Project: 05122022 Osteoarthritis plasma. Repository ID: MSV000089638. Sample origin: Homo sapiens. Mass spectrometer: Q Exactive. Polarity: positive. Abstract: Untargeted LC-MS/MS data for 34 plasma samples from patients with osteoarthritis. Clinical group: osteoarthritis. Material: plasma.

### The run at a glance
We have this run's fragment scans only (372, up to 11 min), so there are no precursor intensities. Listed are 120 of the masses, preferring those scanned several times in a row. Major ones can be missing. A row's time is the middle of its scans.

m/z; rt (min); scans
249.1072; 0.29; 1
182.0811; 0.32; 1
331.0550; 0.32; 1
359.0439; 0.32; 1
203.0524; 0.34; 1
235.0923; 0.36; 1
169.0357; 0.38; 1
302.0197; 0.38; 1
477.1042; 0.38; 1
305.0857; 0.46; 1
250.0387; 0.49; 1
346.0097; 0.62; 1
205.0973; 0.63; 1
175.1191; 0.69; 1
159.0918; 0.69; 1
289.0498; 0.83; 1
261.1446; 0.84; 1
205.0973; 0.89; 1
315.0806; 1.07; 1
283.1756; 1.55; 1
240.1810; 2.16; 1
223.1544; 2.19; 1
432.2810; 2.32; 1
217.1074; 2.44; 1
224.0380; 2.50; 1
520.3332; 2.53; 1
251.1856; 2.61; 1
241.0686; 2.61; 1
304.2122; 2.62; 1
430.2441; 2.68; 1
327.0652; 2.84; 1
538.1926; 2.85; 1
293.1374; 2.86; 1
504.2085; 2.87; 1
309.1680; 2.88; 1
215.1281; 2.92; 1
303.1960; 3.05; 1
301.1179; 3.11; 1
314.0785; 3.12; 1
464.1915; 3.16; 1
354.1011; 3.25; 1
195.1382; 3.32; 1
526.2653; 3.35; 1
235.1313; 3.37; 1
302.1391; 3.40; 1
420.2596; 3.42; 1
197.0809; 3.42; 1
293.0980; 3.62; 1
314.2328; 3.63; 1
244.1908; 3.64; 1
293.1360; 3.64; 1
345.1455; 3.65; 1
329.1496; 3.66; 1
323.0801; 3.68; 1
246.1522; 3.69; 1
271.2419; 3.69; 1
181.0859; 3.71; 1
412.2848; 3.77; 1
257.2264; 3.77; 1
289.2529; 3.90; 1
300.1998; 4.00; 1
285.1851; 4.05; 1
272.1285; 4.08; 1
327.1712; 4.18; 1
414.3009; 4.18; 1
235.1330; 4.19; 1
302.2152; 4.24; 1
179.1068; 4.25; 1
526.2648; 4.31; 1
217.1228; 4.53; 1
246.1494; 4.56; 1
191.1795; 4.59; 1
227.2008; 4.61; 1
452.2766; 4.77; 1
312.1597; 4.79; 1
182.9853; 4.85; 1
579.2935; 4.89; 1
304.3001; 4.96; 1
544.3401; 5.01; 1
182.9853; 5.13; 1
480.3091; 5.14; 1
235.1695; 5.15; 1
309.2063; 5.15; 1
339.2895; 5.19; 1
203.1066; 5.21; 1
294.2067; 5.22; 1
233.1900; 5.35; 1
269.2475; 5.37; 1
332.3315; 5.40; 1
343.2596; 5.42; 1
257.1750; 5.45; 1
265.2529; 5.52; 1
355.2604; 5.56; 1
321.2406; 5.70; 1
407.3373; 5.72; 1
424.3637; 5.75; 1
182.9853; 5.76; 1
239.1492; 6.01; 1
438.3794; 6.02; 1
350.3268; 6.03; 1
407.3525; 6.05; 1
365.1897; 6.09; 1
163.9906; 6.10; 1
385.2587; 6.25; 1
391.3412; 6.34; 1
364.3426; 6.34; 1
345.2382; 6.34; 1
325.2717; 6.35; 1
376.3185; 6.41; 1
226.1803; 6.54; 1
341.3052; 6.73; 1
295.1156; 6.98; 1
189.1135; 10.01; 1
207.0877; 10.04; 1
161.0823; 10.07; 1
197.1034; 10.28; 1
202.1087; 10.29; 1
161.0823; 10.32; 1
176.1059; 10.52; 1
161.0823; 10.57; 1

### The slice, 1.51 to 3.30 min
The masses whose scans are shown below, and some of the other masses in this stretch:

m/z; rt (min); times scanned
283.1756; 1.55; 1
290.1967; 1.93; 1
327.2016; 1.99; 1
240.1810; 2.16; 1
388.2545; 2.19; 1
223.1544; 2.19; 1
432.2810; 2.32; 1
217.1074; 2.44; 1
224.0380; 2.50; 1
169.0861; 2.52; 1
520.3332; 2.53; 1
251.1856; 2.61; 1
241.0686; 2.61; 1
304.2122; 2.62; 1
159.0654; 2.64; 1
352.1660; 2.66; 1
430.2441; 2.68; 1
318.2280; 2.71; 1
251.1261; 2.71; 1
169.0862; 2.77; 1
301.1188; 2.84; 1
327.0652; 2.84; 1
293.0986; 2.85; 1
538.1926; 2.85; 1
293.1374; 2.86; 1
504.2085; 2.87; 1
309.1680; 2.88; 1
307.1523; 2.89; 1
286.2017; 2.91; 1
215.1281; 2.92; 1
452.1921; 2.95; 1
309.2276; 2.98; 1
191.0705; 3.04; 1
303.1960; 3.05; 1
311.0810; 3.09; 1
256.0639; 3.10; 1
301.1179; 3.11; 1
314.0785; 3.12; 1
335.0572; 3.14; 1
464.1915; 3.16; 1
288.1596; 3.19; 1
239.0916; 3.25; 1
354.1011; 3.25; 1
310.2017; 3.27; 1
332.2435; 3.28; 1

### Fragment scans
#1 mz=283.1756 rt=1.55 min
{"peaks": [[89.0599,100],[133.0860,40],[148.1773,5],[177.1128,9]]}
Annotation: Hexaethylene glycol, OCCOCCOCCOCCOCCOCCO; C12H26O7, [M+H]+. No standard was run. (p = 0.94). Class: Organooxygen compounds.
Peak formulas, by exact mass: 177.1128 C8H17O4+ from *CCOCCOCCOCCO | 133.0860 C6H13O3+ from *CCOCCOCCO | 89.0599 C4H9O2+ from *CCOCCO
Structure candidates for C12H26O7 [M+H]+, most likely first: 0.94 Hexaethylene glycol, OCCOCCOCCOCCOCCOCCO | 0.06 other

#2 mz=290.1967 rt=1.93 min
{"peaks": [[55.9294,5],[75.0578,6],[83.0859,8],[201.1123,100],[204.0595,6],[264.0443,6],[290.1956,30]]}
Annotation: Tentative composition C14H28NO5+. (p = 0.50).
Peak formulas, by exact mass: 290.1956 C14H28NO5+ precursor | 201.1123 C10H17O4+ (loss of C4H11NO) | 83.0859 C6H11+

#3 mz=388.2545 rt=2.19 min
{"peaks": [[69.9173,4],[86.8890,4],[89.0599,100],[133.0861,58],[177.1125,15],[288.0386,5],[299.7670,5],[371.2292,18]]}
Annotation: [M+NH4]+ of C16H34O9, probably Octaethylene glycol, OCCOCCOCCOCCOCCOCCOCCOCCO. (p = 0.89). Class: Organooxygen compounds.
Peak formulas, by exact mass: 371.2292 C16H35O9+ (loss of NH3) | 177.1125 C8H17O4+ from *CCOCCOCCOCCO | 133.0861 C6H13O3+ from *CCOCCOCCO | 89.0599 C4H9O2+ from *CCOCCO
Structure candidates for C16H34O9 [M+NH4]+, most likely first: 0.89 Octaethylene glycol, OCCOCCOCCOCCOCCOCCOCCOCCO | 0.11 other

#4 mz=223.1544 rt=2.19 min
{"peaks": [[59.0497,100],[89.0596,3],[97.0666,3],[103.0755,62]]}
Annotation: [M+H]+ of C10H22O5, probably Tetraglyme, COCCOCCOCCOCCOC. (p = 0.78). Class: Organooxygen compounds.
Peak formulas, by exact mass: 103.0755 C5H11O2+ from *CCOCCOC | 59.0497 C3H7O+
Structure candidates for C10H22O5 [M+H]+, most likely first: 0.78 Tetraglyme, COCCOCCOCCOCCOC | 0.22 other

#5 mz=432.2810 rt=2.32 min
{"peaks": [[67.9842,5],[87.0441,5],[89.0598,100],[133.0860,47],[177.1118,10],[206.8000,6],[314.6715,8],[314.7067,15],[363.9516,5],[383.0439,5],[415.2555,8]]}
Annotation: [M+NH4]+ of C18H38O10, probably Nonaethylene glycol, OCCOCCOCCOCCOCCOCCOCCOCCOCCO. (p = 0.85). Class: Organooxygen compounds.
Peak formulas, by exact mass: 415.2555 C18H39O10+ (loss of NH3) | 177.1118 C8H17O4+ from *CCOCCOCCOCCO | 133.0860 C6H13O3+ from *CCOCCOCCO | 89.0598 C4H9O2+ from *CCOCCO | 87.0441 C4H7O2+
Structure candidates for C18H38O10 [M+NH4]+, most likely first: 0.85 Nonaethylene glycol, OCCOCCOCCOCCOCCOCCOCCOCCOCCO | 0.15 other

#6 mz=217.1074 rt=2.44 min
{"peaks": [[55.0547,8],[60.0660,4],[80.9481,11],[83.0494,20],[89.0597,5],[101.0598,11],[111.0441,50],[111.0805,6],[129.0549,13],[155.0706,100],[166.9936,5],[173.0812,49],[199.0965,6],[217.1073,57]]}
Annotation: Tentative composition C10H17O5+. (p = 0.85).
Peak formulas, by exact mass: 217.1073 C10H17O5+ precursor | 199.0965 C10H15O4+ (loss of H2O) | 173.0812 C8H13O4+ (loss of C2H4O) | 155.0706 C8H11O3+ (loss of C2H6O2) | 129.0549 C6H9O3+ (loss of C4H8O2) | 111.0805 C7H11O+ | 111.0441 C6H7O2+ | 101.0598 C5H9O2+ | 89.0597 C4H9O2+ | 83.0494 C5H7O+ | 55.0547 C4H7+

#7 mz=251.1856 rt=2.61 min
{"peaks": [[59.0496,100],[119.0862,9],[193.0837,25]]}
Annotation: Ion C12H27O5+, likely [M+H]+ of C12H26O5; structure open. (p = 0.83).
Peak formulas, by exact mass: 119.0862 C9H11+ | 59.0496 C3H7O+
Structure candidates for C12H26O5 [M+H]+, most likely first: 0.36 Tetrapropylene glycol, CC(O)COC(C)COC(C)COC(C)CO | 0.06 CC(O)COC(C)COCC(C)OCC(C)O | 0.58 other

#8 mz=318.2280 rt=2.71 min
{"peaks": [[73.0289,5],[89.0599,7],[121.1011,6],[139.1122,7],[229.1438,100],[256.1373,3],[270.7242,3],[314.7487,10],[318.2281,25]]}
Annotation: Ranked ion formulas (unconfirmed): C16H32NO5+, score 0.89. The first would be C16H31NO5 as [M+H]+. Under C16H32NO5+: assigned ions: 229.1438 C12H21O4+, 139.1122 C9H15O+, 121.1011 C9H13+, 89.0599 C4H9O2+, 73.0289 C3H5O2+.

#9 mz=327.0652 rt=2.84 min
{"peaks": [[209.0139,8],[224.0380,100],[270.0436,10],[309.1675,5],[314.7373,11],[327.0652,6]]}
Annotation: Ion C13H15N2O6S+, likely [M+H]+ of C13H14N2O6S; structure open. (p = 0.95).
Peak formulas, by exact mass: 327.0652 C13H15N2O6S+ precursor | 270.0436 C11H12NO5S+ (loss of C2H3NO) | 224.0380 C10H10NO3S+

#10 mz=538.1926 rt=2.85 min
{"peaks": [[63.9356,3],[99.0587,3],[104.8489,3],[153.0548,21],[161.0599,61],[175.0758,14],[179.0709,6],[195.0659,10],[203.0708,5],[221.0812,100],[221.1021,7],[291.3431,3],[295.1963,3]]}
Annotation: Tentative composition C25H32NO12+. (p = 0.58).
Peak formulas, by exact mass: 221.1021 C9H17O6+ | 221.0812 C12H13O4+ | 203.0708 C12H11O3+ | 195.0659 C10H11O4+ | 179.0709 C10H11O3+ | 175.0758 C11H11O2+ | 161.0599 C10H9O2+ | 153.0548 C8H9O3+

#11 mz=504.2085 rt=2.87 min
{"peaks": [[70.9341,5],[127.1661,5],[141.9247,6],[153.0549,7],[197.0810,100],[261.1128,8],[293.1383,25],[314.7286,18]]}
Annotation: Ion C22H34NO12+, likely [M+NH4]+ of C22H30O12; structure open. (p = 0.95).
Peak formulas, by exact mass: 293.1383 C16H21O5+ | 261.1128 C15H17O4+ | 197.0810 C10H13O4+ | 153.0549 C8H9O3+

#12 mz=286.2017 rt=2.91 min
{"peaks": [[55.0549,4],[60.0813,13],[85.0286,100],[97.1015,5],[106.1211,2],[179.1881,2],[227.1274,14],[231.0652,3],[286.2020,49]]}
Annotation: Fragments are those of a acylcarnitine. Mass fits CAR 8:1, C15H27NO4, as [M+H]+.
Peak formulas, by exact mass: 286.2020 C15H28NO4+ precursor | 227.1274 C12H19O4+ (loss of C3H9N) | 97.1015 C7H13+ | 85.0286 C4H5O2+ | 60.0813 C3H10N+

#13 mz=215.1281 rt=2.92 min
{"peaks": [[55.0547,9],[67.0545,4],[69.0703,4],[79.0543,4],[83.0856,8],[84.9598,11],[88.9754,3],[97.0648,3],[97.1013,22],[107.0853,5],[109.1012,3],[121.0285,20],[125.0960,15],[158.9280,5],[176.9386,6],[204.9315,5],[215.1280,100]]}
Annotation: Composition C11H19O4+; not identified further. (p = 0.98).
Peak formulas, by exact mass: 215.1280 C11H19O4+ precursor | 125.0960 C8H13O+ (loss of C3H6O3) | 109.1012 C8H13+ | 107.0853 C8H11+ | 97.1013 C7H13+ | 97.0648 C6H9O+ | 83.0856 C6H11+ | 79.0543 C6H7+ | 69.0703 C5H9+ | 67.0545 C5H7+ | 55.0547 C4H7+

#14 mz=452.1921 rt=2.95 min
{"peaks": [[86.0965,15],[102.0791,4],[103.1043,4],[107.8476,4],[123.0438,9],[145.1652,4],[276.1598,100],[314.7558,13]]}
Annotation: Tentative composition C22H30NO9+. (p = 0.78).
Peak formulas, by exact mass: 276.1598 C16H22NO3+ | 123.0438 C7H7O2+ | 86.0965 C5H12N+

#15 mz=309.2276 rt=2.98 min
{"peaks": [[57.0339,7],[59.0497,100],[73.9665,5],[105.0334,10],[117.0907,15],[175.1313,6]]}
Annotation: Ion C15H33O6+, likely [M+H]+ of C15H32O6; structure open. (p = 0.99). Class: Organooxygen compounds.
Peak formulas, by exact mass: 117.0907 C6H13O2+ | 105.0334 C7H5O+ | 59.0497 C3H7O+ | 57.0339 C3H5O+
Structure candidates for C15H32O6 [M+H]+, most likely first: 0.28 PPG (5), CC(O)COC(C)COC(C)COC(C)COC(C)CO | 0.08 CC(O)COCC(C)OC(C)COCC(C)OC(C)CO | 0.04 CC(O)COC(C)COCC(C)OCC(C)OCC(C)O | 0.03 OCCCOCCCOCCCOCCCOCCCO | 0.57 other

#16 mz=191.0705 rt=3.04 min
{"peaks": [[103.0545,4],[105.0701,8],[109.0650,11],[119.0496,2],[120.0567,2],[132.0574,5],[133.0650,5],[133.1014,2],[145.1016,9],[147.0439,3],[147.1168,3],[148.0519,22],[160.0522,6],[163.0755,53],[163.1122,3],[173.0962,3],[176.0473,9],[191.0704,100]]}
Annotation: C11H12O4, seen as [M+H-H2O]+. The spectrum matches 3,4-Dimethoxycinnamic acid, COc1ccc(C=CC(=O)O)cc1OC (MSI level 2). A positional isomer or stereoisomer could give the same spectrum. Compound class: Phenylpropanoids and polyketides > Cinnamic acids and derivatives.
Peak formulas, by exact mass: 191.0704 C11H11O3+ precursor | 176.0473 C10H8O3+• | 163.0755 C10H11O2+ (loss of CO) | 160.0522 C10H8O2+• | 148.0519 C9H8O2+• | 147.0439 C9H7O2+ coumaroyl acylium | 133.0650 C9H9O+ (loss of C2H2O2) | 132.0574 C9H8O+• | 119.0496 C8H7O+ (loss of C3H4O2) | 105.0701 C8H9+ (loss of C3H2O3) | 103.0545 C8H7+ (loss of C3H4O3)

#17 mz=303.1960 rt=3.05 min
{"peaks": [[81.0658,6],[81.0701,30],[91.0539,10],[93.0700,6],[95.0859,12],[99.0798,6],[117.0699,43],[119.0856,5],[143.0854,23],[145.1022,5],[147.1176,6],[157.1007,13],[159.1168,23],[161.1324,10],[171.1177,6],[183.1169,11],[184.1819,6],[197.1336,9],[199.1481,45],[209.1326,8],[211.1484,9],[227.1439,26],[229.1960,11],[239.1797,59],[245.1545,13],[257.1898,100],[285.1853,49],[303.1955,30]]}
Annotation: Composition C19H27O3+; not identified further. (p = 1.00).
Peak formulas, by exact mass: 303.1955 C19H27O3+ precursor | 285.1853 C19H25O2+ (loss of H2O) | 257.1898 C18H25O+ (loss of CH2O2) | 245.1545 C16H21O2+ (loss of C3H6O) | 239.1797 C18H23+ (loss of CH2O2 + H2O) | 229.1960 C17H25+ (loss of C2H2O3) | 227.1439 C16H19O+ (loss of C3H8O2) | 211.1484 C16H19+ (loss of C3H8O3) | 209.1326 C16H17+ | 199.1481 C15H19+ | 197.1336 C15H17+ | 183.1169 C14H15+ | 171.1177 C13H15+ | 161.1324 C12H17+ | 159.1168 C12H15+ | 157.1007 C12H13+ | 147.1176 C11H15+ | 145.1022 C11H13+ | 143.0854 C11H11+ | 119.0856 C9H11+ | 117.0699 C9H9+ | 99.0798 C6H11O+ | 95.0859 C7H11+ | 93.0700 C7H9+ | 91.0539 C7H7+ | 81.0701 C6H9+

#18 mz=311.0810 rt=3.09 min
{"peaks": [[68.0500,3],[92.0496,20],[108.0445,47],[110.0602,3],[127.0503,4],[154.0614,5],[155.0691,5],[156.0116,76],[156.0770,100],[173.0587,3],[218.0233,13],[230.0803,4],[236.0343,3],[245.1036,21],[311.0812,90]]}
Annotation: C12H14N4O4S, seen as [M+H]+. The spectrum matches Sulfadimethoxine, COc1cc(NS(=O)(=O)c2ccc(N)cc2)nc(OC)n1 (MSI level 2). Could also be Sulfadoxine (COc1ncnc(NS(=O)(=O)c2ccc(N)cc2)c1OC). Belongs to Benzenoids / Benzene and substituted derivatives.
Peak formulas, by exact mass: 311.0812 C12H15N4O4S+ precursor | 245.1036 C12H13N4O2+ (loss of H2O2S) | 218.0233 C6H8N3O4S+ (loss of C6H7N) | 156.0770 C6H10N3O2+ | 156.0116 C6H6NO2S+ | 154.0614 C6H8N3O2+ | 127.0503 C5H7N2O2+ | 110.0602 C6H8NO+ | 108.0445 C6H6NO+ | 92.0496 C6H6N+

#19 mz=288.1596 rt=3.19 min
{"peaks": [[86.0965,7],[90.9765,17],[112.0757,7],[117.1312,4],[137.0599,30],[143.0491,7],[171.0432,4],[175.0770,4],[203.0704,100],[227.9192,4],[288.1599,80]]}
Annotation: Composition C17H22NO3+; not identified further. (p = 1.00). Class: Phenols.
Peak formulas, by exact mass: 288.1599 C17H22NO3+ precursor | 203.0704 C12H11O3+ (loss of C5H11N) | 143.0491 C10H7O+ | 137.0599 C8H9O2+ | 112.0757 C6H10NO+ | 86.0965 C5H12N+

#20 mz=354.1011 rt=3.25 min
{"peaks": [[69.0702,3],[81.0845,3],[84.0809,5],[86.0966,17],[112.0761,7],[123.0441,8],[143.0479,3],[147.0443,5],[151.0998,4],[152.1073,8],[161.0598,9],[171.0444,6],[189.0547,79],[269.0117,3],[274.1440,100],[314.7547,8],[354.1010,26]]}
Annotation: Ion C16H20NO6S+, likely [M+H]+ of C16H19NO6S; structure open. (p = 0.97).
Peak formulas, by exact mass: 354.1010 C16H20NO6S+ precursor | 274.1440 C16H20NO3+ (loss of SO3) | 189.0547 C11H9O3+ | 171.0444 C11H7O2+ | 161.0598 C10H9O2+ | 152.1073 C9H14NO+ | 147.0443 C9H7O2+ | 123.0441 C7H7O2+ | 112.0761 C6H10NO+ | 86.0966 C5H12N+ | 84.0809 C5H10N+
Structure candidates for C16H19NO6S [M+H]+, most likely first: 0.08 O=C(C=CC=Cc1ccc(O)c(OS(=O)(=O)O)c1)N1CCCCC1 (in silico) | 0.07 O=C(C=CC=Cc1ccc(OS(=O)(=O)O)c(O)c1)N1CCCCC1 (in silico) | 0.85 other

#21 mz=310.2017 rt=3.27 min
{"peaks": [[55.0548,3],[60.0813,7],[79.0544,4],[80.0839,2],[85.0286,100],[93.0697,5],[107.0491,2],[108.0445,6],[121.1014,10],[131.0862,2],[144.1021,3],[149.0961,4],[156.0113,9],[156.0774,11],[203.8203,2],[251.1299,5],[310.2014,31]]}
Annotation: Composition C17H28NO4+; not identified further. (p = 0.94). Class: Fatty Acyls.
Peak formulas, by exact mass: 310.2014 C17H28NO4+ precursor | 149.0961 C10H13O+ | 121.1014 C9H13+ | 108.0445 C6H6NO+ | 93.0697 C7H9+ | 85.0286 C4H5O2+ | 60.0813 C3H10N+

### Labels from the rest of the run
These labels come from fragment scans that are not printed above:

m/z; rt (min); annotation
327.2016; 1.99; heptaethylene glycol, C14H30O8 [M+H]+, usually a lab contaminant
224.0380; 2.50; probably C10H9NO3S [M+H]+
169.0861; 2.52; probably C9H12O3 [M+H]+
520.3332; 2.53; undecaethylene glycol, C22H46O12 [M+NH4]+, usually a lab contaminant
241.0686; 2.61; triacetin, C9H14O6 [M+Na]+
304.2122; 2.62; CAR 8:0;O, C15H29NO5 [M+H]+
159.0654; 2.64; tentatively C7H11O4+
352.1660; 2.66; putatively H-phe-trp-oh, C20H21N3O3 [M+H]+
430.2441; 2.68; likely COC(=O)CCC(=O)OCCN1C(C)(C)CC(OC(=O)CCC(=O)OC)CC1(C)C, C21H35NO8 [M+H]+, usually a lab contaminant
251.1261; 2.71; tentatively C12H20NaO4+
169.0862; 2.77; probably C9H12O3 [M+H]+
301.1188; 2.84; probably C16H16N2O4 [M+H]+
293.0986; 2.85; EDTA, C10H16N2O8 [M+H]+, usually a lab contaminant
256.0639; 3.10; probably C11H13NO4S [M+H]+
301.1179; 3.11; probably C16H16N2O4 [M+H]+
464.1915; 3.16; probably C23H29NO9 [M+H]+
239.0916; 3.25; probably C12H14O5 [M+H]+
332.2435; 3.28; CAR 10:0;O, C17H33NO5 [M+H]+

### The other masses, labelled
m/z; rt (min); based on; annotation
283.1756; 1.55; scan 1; Hexaethylene glycol, C12H26O7 [M+H]+, usually a lab contaminant
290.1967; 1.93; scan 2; tentatively C14H28NO5+
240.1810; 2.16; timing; probably [M+NH4]+ of the molecule that gives 223.1544 (likely Tetraglyme), usually a lab contaminant
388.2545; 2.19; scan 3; likely Octaethylene glycol, C16H34O9 [M+NH4]+, usually a lab contaminant
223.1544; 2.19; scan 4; likely Tetraglyme, C10H22O5 [M+H]+, usually a lab contaminant
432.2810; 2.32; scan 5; likely Nonaethylene glycol, C18H38O10 [M+NH4]+, usually a lab contaminant
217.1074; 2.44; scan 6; tentatively C10H17O5+
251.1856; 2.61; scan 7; probably C12H26O5 [M+H]+
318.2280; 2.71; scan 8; no label
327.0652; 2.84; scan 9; probably C13H14N2O6S [M+H]+
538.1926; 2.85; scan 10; tentatively C25H32NO12+
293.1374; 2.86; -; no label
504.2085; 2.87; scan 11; probably C22H30O12 [M+NH4]+
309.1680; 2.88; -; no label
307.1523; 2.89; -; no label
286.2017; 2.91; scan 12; CAR 8:1, C15H27NO4 [M+H]+
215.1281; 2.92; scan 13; C11H19O4+
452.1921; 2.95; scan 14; tentatively C22H30NO9+
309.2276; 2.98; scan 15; probably C15H32O6 [M+H]+
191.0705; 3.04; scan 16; putatively 3,4-Dimethoxycinnamic acid, C11H12O4 [M+H-H2O]+
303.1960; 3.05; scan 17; C19H27O3+
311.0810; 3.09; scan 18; putatively Sulfadimethoxine or an isomer, C12H14N4O4S [M+H]+, often an added standard
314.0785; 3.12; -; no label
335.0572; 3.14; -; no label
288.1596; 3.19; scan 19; C17H22NO3+
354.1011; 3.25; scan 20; probably C16H19NO6S [M+H]+
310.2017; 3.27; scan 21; C17H28NO4+

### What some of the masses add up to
- At 2.19 min, 2 masses probably come from one molecule, likely Tetraglyme (C10H22O5), usually a lab contaminant: 223.1544 [M+H]+ and 240.1810 [M+NH4]+.